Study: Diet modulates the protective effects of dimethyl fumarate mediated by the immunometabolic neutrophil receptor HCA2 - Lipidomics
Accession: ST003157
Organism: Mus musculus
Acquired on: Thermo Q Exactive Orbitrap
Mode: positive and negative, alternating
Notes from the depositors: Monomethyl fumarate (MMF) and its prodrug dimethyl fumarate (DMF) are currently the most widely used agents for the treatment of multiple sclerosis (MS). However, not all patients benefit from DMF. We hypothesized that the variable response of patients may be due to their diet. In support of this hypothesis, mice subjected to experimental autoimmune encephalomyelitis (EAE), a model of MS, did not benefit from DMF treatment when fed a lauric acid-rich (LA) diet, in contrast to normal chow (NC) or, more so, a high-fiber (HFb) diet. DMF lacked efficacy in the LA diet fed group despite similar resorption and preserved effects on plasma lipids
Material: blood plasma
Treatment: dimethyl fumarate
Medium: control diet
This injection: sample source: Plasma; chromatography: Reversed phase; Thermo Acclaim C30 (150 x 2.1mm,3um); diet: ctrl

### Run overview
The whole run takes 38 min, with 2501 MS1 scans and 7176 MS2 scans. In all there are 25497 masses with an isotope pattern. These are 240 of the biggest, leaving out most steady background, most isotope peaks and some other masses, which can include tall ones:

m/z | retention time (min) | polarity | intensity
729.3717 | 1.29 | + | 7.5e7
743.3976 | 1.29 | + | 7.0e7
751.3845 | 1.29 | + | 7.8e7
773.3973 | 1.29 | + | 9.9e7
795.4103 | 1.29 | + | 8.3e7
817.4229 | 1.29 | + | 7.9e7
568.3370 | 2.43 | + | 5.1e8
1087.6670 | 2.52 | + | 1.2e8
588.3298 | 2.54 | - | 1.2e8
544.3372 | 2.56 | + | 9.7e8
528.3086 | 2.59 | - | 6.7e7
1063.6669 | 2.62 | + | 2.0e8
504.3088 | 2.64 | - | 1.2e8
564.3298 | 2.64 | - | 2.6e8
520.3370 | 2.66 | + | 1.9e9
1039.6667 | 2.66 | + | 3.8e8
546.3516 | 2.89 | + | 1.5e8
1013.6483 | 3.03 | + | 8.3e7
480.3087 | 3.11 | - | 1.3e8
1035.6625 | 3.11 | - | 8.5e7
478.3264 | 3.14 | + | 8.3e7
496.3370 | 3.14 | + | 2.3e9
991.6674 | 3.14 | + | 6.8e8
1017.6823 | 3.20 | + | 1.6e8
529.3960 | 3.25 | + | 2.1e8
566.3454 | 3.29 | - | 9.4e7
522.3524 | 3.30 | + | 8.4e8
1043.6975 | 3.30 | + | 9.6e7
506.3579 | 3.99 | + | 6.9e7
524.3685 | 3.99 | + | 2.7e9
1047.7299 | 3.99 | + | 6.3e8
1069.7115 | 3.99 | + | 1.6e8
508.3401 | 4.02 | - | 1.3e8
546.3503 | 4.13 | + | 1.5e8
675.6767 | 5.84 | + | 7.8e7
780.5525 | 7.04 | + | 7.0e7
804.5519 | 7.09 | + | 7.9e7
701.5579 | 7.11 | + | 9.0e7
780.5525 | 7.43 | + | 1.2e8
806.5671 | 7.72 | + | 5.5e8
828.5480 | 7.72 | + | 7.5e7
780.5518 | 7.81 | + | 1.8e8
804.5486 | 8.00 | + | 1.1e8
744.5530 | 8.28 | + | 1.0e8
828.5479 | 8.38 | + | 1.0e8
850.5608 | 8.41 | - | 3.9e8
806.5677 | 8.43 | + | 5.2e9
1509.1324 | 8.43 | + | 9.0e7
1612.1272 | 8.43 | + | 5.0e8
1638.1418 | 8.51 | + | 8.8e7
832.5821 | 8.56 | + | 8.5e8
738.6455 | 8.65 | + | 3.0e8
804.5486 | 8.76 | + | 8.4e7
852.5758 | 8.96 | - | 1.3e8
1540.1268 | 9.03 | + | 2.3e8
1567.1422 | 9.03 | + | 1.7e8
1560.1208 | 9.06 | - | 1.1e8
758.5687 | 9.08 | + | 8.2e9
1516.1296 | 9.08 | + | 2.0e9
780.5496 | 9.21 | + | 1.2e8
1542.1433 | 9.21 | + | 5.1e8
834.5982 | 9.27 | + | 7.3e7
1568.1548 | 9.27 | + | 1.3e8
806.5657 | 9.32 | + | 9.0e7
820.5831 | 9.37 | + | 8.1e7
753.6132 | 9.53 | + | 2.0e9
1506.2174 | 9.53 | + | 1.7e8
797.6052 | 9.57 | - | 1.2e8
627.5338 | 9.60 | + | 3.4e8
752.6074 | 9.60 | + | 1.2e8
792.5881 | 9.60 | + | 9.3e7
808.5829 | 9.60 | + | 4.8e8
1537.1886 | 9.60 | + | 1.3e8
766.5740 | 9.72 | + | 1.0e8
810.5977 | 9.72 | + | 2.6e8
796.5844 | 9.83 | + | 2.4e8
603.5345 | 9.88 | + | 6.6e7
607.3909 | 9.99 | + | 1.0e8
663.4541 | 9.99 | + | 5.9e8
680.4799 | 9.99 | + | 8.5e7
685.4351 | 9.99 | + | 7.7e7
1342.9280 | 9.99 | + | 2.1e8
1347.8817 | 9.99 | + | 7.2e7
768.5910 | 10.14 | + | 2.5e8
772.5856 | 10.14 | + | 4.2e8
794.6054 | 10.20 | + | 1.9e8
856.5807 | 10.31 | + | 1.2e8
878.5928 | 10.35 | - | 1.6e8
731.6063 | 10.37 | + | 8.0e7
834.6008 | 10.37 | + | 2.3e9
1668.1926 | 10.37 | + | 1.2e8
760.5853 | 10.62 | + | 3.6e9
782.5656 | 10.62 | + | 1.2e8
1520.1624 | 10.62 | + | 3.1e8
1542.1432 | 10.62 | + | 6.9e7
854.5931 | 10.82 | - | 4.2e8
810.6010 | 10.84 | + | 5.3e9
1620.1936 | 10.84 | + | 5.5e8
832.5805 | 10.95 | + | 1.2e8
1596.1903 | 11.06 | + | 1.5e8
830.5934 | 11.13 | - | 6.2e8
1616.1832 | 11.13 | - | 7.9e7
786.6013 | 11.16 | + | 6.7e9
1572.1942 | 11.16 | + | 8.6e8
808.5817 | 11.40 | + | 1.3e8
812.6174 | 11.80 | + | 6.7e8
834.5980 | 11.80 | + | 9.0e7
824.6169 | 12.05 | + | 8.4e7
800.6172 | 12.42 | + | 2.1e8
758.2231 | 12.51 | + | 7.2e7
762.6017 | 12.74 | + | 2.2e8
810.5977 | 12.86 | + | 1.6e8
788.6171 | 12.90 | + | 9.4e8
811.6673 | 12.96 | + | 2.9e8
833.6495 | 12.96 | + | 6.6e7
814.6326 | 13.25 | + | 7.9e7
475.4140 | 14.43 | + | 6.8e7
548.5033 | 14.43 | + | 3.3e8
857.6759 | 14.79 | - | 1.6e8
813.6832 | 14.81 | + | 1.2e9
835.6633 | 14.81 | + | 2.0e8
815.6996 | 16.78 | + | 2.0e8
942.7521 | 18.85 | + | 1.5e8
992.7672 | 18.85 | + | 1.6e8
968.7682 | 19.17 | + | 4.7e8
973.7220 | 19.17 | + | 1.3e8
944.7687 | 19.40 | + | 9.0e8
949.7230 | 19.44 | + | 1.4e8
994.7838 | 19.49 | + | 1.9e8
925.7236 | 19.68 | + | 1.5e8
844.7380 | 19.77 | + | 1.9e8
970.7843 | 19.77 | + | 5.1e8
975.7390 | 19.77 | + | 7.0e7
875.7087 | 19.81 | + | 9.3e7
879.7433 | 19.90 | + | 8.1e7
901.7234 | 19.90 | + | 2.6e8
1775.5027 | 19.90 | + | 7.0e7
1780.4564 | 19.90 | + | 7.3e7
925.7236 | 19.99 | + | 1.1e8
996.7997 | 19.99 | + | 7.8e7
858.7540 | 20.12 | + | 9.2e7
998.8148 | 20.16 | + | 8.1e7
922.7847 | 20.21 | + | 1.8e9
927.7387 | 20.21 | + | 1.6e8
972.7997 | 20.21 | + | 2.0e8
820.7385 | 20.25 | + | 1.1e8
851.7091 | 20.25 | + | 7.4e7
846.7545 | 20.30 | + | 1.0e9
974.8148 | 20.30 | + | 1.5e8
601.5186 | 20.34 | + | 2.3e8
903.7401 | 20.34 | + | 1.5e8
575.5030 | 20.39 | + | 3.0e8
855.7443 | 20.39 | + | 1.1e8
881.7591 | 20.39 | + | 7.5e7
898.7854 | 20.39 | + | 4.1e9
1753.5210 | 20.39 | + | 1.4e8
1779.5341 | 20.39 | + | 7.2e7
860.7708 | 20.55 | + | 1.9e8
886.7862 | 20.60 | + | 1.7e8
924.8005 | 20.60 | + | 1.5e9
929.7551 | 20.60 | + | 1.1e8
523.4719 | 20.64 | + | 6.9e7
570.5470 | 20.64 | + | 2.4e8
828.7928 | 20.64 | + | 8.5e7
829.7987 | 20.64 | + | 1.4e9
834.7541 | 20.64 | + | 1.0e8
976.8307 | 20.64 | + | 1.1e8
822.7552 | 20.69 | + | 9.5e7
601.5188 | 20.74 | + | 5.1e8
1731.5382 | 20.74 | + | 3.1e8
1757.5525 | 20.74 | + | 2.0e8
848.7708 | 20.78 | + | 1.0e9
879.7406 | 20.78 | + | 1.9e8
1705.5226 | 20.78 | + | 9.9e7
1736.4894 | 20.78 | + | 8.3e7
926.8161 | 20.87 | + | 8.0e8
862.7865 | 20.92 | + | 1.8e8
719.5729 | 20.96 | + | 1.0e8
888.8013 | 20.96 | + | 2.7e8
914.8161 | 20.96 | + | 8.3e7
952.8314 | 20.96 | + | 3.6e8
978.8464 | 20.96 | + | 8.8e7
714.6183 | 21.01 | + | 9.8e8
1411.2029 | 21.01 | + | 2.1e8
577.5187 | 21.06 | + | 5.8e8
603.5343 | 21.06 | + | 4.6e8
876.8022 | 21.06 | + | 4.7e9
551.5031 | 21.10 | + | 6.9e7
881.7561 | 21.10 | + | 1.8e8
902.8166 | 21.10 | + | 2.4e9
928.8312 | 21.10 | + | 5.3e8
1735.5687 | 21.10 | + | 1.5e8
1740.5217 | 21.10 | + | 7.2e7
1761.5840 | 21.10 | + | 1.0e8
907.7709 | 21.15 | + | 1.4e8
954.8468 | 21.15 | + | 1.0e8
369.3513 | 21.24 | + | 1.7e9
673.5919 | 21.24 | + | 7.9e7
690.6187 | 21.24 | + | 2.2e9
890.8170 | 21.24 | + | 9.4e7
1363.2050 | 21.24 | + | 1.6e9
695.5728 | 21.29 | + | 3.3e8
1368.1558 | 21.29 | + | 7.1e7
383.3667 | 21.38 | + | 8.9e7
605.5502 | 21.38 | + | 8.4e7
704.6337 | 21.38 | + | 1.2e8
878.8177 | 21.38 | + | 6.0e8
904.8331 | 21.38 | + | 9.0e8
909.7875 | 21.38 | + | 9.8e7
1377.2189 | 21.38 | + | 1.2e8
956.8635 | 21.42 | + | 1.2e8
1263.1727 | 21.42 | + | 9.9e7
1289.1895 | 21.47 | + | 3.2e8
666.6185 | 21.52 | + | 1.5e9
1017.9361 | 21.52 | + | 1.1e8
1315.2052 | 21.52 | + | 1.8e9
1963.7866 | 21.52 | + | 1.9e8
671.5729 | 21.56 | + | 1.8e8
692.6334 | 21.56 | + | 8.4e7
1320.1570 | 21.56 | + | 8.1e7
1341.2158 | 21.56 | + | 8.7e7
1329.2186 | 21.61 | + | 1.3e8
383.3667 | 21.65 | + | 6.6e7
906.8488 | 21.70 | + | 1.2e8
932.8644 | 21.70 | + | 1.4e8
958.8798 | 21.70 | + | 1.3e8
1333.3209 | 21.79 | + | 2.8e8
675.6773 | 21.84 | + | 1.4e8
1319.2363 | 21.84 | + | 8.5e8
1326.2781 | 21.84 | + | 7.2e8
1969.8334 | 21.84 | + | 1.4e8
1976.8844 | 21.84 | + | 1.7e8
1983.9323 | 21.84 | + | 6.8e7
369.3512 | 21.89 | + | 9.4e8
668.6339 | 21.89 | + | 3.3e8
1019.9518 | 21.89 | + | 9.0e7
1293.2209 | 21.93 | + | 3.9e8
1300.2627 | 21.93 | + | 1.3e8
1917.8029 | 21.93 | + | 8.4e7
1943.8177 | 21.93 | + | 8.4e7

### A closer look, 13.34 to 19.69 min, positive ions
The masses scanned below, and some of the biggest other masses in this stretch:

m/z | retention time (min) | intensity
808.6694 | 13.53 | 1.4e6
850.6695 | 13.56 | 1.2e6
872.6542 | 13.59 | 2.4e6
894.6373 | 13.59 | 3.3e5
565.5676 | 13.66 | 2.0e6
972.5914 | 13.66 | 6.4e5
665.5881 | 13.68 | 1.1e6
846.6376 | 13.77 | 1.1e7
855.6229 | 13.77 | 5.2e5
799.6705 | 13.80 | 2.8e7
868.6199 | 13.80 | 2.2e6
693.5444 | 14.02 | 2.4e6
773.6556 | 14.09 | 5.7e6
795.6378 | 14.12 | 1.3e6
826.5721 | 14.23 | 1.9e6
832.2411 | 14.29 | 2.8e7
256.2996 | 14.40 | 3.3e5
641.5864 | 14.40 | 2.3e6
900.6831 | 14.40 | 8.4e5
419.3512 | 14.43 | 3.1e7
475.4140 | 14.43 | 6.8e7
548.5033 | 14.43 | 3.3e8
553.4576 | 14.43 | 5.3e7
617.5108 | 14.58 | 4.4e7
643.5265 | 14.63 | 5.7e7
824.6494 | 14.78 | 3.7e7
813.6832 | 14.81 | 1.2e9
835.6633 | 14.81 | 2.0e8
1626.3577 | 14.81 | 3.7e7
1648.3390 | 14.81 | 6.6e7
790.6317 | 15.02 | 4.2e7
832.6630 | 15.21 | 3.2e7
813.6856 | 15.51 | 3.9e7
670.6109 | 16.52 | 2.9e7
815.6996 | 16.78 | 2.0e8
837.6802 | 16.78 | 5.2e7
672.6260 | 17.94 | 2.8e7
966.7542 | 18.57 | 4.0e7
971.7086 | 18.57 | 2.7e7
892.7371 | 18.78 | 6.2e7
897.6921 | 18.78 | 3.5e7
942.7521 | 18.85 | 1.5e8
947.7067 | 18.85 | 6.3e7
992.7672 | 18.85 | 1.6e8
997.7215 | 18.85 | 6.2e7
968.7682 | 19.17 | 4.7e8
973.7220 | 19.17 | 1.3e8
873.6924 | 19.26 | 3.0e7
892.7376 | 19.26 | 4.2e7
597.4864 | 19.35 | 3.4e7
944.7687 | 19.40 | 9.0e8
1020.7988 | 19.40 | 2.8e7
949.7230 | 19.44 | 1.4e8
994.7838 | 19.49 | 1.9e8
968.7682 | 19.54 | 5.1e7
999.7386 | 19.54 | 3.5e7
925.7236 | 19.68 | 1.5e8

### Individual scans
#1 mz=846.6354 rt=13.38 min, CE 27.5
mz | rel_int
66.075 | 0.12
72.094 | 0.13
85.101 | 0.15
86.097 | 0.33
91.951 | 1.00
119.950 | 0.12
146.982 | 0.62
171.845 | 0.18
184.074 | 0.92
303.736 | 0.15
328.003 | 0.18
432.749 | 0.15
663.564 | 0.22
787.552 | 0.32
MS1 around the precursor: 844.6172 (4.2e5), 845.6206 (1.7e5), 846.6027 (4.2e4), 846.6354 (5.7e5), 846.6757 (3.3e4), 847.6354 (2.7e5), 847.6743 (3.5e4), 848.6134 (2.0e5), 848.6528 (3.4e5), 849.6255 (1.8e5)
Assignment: Ion formula probably C48H90NNaO7P+. Estimated probability 0.79. Class: Glycerophospholipids.

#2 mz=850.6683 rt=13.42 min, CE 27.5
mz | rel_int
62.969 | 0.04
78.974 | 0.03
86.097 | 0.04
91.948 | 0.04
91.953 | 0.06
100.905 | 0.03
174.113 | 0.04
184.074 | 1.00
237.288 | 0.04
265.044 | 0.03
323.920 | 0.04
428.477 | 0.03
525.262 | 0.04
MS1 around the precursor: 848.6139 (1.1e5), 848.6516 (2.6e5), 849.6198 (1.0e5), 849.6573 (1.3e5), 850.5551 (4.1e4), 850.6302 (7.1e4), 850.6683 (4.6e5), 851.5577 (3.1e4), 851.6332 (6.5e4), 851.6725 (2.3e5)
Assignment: ether phosphatidylcholine; PC O-42:5; C50H92NO7P; [M+H]+. Only the total of carbons and double bonds is known.

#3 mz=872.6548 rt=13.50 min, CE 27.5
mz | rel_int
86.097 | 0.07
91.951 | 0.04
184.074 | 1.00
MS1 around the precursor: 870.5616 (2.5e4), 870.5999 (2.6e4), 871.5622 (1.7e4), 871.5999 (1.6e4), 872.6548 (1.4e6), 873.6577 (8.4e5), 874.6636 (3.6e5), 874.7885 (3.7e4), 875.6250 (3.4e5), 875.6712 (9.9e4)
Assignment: Elutes with scan 2, and the two masses fit one molecule, C50H92NO7P, as [M+H]+ there and [M+Na]+ here. From this scan alone: Level 3: PC O-44:8 | C52H90NO7P | [M+H]+. Sum composition; the individual chains are not resolved.

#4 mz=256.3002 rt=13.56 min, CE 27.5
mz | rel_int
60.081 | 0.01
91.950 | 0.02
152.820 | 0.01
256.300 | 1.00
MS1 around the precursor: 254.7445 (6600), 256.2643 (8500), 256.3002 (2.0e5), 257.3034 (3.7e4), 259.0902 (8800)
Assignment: Ion formula probably C17H38N+.

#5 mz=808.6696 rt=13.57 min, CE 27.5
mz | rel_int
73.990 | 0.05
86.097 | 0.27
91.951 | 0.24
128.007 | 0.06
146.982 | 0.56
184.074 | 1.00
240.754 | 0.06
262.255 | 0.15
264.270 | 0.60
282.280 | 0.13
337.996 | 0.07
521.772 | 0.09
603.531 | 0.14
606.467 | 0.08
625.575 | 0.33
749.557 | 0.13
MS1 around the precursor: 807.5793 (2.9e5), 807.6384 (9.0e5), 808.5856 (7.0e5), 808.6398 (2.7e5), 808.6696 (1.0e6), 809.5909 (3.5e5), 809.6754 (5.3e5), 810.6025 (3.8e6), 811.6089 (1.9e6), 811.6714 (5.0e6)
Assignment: HexCer 18:1;O2/24:2, C48H89NO8, [M+H]+; hexosylceramide by its class-specific fragments. Double-bond positions are not determined.

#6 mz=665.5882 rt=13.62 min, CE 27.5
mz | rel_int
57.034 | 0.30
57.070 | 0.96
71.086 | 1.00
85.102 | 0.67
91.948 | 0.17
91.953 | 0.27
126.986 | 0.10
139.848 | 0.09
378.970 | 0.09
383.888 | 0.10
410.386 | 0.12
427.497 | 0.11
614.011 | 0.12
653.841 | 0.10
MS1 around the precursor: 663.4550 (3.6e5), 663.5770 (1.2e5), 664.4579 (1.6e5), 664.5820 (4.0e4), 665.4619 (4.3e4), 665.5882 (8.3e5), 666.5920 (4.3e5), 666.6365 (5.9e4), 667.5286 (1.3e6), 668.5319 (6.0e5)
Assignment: Low-mass fragments fit 85.102 C6H13+, 71.086 C5H11+, 57.070 C4H9+, 57.034 C3H5O+. Formula candidates: C45H77O3+ 0.43. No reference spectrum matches.

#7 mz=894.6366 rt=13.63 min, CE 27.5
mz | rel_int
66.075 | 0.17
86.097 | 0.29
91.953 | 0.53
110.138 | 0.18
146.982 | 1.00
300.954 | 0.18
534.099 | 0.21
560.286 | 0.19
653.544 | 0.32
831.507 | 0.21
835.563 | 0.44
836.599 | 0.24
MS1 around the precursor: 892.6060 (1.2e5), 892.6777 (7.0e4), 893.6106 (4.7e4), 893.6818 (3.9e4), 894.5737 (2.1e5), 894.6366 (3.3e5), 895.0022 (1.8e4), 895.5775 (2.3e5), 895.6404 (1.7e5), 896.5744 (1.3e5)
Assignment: Neutral losses: C3H9N to 835.563. Probably PC O-44:8, C52H90NO7P, as [M+Na]+. This ion alone may not settle the call. Estimated probability 0.75.

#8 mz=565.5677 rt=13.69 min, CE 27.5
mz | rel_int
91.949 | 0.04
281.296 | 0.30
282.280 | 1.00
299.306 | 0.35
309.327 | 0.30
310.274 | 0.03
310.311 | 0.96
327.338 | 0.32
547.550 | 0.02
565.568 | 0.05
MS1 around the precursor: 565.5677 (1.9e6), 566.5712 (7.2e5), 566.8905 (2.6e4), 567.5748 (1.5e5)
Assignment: Likely N-[2-(hexadecanoylamino)ethyl]octadecanamide, CCCCCCCCCCCCCCCCCC(=O)NCCNC(=O)CCCCCCCCCCCCCCC or a close isomer (C36H72N2O2, [M+H]+). Estimated probability 0.73. Class: Fatty Acyls.

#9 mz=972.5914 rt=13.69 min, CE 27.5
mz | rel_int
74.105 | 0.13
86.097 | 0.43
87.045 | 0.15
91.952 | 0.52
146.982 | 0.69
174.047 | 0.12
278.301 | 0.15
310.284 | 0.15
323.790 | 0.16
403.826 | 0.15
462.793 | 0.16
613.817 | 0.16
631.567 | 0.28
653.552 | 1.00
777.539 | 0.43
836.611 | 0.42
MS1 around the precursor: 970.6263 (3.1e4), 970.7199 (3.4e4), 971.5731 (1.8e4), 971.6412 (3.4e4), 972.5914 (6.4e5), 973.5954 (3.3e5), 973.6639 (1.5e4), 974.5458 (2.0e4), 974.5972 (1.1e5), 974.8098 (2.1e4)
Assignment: Low-mass fragments fit 87.045 C4H7O2+, 86.097 C5H12N+. Commonly read as 86.097 (leucine or isoleucine immonium), though other structures fit. Formula: undetermined. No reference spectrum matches.

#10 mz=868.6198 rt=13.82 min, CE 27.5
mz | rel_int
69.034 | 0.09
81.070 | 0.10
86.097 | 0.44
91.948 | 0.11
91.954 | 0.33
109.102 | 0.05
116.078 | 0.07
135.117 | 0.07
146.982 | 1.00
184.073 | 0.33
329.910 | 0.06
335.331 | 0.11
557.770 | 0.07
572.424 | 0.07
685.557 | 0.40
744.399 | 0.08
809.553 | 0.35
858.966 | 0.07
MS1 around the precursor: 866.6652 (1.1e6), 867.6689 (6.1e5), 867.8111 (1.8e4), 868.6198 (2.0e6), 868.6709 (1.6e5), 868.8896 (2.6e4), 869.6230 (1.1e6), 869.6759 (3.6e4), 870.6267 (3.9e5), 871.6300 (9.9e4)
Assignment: Lipid PC O-42:7 (C50H88NO7P, [M+Na]+); chains and positions are not fixed. This ion alone may not settle the call. Estimated probability 0.93.

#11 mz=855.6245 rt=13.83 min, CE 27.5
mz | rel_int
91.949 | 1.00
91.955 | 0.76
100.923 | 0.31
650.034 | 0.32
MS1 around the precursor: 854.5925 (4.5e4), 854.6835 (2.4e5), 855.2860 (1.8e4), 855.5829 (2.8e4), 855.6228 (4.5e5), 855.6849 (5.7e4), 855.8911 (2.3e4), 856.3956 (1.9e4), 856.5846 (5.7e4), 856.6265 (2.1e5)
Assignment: Ion formula probably C50H89NaO7P+. This ion alone may not settle the call. Some main peaks are unassigned, so the spectrum may be mixed.

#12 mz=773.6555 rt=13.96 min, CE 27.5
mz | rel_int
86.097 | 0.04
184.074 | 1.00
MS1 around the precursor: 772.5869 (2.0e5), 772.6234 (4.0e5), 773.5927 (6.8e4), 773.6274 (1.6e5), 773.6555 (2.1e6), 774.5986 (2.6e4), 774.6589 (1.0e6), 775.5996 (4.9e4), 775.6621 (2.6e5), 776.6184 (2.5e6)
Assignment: Lipid SM 39:1;O2 (C44H89N2O6P, [M+H]+); chains and positions are not fixed. Estimated probability 0.97.

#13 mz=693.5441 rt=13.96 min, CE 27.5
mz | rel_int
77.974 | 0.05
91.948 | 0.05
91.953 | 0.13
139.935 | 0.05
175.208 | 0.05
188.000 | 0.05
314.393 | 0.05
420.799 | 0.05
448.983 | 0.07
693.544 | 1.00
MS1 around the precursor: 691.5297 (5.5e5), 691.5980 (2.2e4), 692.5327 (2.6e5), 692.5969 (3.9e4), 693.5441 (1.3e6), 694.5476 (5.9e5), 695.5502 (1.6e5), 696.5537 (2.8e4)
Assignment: Likely inorganic or metal-containing ion. Estimated probability 0.65.

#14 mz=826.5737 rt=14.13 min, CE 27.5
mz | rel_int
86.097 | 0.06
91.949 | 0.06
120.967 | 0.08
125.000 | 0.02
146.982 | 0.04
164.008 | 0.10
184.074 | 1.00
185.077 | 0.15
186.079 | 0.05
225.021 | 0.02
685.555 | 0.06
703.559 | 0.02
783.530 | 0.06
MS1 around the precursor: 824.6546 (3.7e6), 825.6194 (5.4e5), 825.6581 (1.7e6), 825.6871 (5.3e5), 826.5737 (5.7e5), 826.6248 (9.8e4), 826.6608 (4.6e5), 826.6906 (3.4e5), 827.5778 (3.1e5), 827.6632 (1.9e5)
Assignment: Ion formula probably C47H82NNaO7P+. Estimated probability 0.89. Class: Glycerophospholipids. This ion alone may not settle the call. The spectrum may be mixed.

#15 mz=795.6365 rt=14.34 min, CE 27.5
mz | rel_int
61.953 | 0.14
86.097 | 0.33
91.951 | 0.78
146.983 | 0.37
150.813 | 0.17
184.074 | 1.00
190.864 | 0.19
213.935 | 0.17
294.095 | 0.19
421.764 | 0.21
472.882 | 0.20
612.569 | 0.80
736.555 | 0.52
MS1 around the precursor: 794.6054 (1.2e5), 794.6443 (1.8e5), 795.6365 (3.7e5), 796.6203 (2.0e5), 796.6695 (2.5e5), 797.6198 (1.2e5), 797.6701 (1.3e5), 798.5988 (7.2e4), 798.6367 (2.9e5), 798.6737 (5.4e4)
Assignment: This mass peaks at the same time as that of scan 12, and together they fit one molecule, C44H89N2O6P, as [M+H]+ there and [M+Na]+ here. So this ion is probably C44H89N2NaO6P+.

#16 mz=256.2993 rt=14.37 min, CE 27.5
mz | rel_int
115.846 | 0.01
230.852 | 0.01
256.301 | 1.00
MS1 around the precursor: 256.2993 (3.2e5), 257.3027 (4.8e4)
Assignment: Ion formula C17H38N+; adduct and structure open. A better scan would help confirm this.

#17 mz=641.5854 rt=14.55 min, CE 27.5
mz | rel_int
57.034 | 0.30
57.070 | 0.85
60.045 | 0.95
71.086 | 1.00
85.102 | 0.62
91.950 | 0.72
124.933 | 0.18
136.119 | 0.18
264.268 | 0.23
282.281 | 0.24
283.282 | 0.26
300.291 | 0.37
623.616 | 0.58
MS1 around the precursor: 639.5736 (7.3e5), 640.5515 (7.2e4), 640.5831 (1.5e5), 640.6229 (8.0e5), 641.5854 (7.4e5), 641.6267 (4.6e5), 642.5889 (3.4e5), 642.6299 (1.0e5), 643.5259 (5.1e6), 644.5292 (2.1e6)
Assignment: Low-mass fragments fit 85.102 C6H13+, 71.086 C5H11+, 60.045 C2H6NO+, 57.070 C4H9+, 57.034 C3H5O+. Formula candidates: C38H77N2O5+ 0.08. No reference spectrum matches.

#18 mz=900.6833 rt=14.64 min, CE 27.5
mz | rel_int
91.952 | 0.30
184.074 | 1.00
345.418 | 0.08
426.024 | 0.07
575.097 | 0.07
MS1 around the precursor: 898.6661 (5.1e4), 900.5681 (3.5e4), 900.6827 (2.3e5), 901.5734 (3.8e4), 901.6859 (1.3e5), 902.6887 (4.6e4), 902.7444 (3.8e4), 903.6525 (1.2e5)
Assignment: Likely formula C54H94NO7P ([M+H]+, ion C54H95NO7P+). Estimated probability 0.81.

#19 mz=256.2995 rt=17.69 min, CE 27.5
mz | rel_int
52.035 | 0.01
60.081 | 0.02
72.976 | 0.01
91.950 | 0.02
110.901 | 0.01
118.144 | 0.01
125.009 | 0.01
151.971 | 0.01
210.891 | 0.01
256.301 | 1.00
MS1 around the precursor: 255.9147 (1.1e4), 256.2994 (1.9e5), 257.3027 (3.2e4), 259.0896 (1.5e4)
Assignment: Ion formula probably C17H38N+.

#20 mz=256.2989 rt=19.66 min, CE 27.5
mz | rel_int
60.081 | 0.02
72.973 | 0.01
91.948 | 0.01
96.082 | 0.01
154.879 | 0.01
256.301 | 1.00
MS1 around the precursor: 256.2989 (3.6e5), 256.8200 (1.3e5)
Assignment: Ion formula C17H38N+; adduct and structure open.

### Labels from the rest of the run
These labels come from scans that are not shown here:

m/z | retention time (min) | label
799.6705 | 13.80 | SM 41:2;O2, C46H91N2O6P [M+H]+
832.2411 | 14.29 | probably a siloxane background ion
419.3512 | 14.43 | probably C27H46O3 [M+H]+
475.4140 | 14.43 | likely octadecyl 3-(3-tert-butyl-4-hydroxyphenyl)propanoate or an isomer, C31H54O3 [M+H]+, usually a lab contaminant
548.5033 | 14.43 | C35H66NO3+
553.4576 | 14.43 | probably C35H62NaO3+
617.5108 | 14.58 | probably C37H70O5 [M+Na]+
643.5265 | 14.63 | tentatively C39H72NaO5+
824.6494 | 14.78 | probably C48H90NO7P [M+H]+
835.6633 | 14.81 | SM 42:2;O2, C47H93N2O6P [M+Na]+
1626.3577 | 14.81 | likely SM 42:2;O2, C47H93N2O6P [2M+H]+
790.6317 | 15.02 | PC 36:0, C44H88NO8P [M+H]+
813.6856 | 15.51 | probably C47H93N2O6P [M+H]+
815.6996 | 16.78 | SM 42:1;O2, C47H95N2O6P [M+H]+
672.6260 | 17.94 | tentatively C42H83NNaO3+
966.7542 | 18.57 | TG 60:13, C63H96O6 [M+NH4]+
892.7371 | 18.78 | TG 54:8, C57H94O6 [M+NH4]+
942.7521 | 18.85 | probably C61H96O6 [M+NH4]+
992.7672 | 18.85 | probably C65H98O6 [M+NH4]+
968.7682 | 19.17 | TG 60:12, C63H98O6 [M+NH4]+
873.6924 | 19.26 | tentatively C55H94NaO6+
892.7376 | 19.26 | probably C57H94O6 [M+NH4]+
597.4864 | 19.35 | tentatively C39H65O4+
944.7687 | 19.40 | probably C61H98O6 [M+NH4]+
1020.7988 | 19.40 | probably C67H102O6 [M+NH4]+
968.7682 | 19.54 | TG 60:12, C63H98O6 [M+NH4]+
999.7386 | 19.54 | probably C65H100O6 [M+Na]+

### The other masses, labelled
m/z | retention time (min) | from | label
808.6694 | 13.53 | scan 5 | HexCer 18:1;O2/24:2, C48H89NO8 [M+H]+
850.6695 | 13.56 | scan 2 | PC O-42:5, C50H92NO7P [M+H]+
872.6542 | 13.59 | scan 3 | PC O-44:8, C52H90NO7P [M+H]+
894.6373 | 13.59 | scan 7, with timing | probably [M+Na]+ of the molecule that gives 872.6542 (PC O-44:8)
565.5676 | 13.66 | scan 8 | likely N-[2-(hexadecanoylamino)ethyl]octadecanamide or an isomer, C36H72N2O2 [M+H]+, usually a lab contaminant
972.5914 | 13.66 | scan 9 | unlabelled
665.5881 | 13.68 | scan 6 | unlabelled
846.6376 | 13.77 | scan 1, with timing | tentatively C48H90NNaO7P+, though it may just be [M+H]+ of the molecule that gives 868.6199 (likely PC O-42:7)
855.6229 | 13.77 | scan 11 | tentatively C50H89NaO7P+ (the spectrum may be mixed)
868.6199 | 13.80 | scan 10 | likely PC O-42:7, C50H88NO7P [M+Na]+
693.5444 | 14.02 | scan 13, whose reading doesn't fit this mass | unlabelled
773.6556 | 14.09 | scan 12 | SM 39:1;O2, C44H89N2O6P [M+H]+
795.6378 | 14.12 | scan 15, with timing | probably [M+Na]+ of the molecule that gives 773.6556 (SM 39:1;O2)
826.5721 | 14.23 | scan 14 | tentatively C47H82NNaO7P+ (the spectrum may be mixed)
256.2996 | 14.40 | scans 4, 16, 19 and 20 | tentatively C17H38N+
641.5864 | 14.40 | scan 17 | unlabelled
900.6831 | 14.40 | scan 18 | probably C54H94NO7P [M+H]+
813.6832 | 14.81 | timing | probably [M+H]+ of the molecule that gives 835.6633 (SM 42:2;O2)
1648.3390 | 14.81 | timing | probably [2M+Na]+ of the molecule that gives 835.6633 (SM 42:2;O2)
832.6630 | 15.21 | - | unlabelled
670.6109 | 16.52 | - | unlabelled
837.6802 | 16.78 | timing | probably [M+Na]+ of the molecule that gives 815.6996 (SM 42:1;O2)
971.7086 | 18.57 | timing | probably [M+Na]+ of the molecule that gives 966.7542 (TG 60:13)
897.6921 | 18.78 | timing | probably [M+Na]+ of the molecule that gives 892.7371 (TG 54:8)
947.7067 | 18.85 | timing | probably [M+Na]+ of the molecule that gives 942.7521 (C61H96O6)
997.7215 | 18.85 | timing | probably [M+Na]+ of the molecule that gives 992.7672 (C65H98O6)
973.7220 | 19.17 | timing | probably [M+Na]+ of the molecule that gives 968.7682 (TG 60:12)
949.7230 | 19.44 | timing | probably [M+Na]+ of the molecule that gives 944.7687 (C61H98O6)
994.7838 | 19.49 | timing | probably [M+NH4]+ of the molecule that gives 999.7386 (C65H100O6)
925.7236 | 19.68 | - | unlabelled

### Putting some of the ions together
- At 13.59 min, 2 masses probably come from one molecule, PC O-44:8 (C52H90NO7P): 872.6542 [M+H]+ and 894.6373 [M+Na]+.
- At 14.09 min, 2 masses probably come from one molecule, SM 39:1;O2 (C44H89N2O6P): 773.6556 [M+H]+ and 795.6378 [M+Na]+.
- At 14.81 min, 3 masses probably come from one molecule, SM 42:2;O2 (C47H93N2O6P): 835.6633 [M+Na]+, 813.6832 [M+H]+ and 1648.3390 [2M+Na]+.
- At 16.78 min, 2 masses probably come from one molecule, SM 42:1;O2 (C47H95N2O6P): 815.6996 [M+H]+ and 837.6802 [M+Na]+.
- At 18.57 min, 2 masses probably come from one molecule, TG 60:13 (C63H96O6): 966.7542 [M+NH4]+ and 971.7086 [M+Na]+.
- At 18.78 min, 2 masses probably come from one molecule, TG 54:8 (C57H94O6): 892.7371 [M+NH4]+ and 897.6921 [M+Na]+.
- At 18.85 min, 2 masses probably come from one molecule, C65H98O6: 992.7672 [M+NH4]+ and 997.7215 [M+Na]+.
- At 18.85 min, 2 masses probably come from one molecule, C61H96O6: 942.7521 [M+NH4]+ and 947.7067 [M+Na]+.
- At 19.17 min, 2 masses probably come from one molecule, TG 60:12 (C63H98O6): 968.7682 [M+NH4]+ and 973.7220 [M+Na]+.
- At 19.40 min, 2 masses probably come from one molecule, C61H98O6: 944.7687 [M+NH4]+ and 949.7230 [M+Na]+.
- At 19.54 min, 2 masses probably come from one molecule, C65H100O6: 999.7386 [M+Na]+ and 994.7838 [M+NH4]+.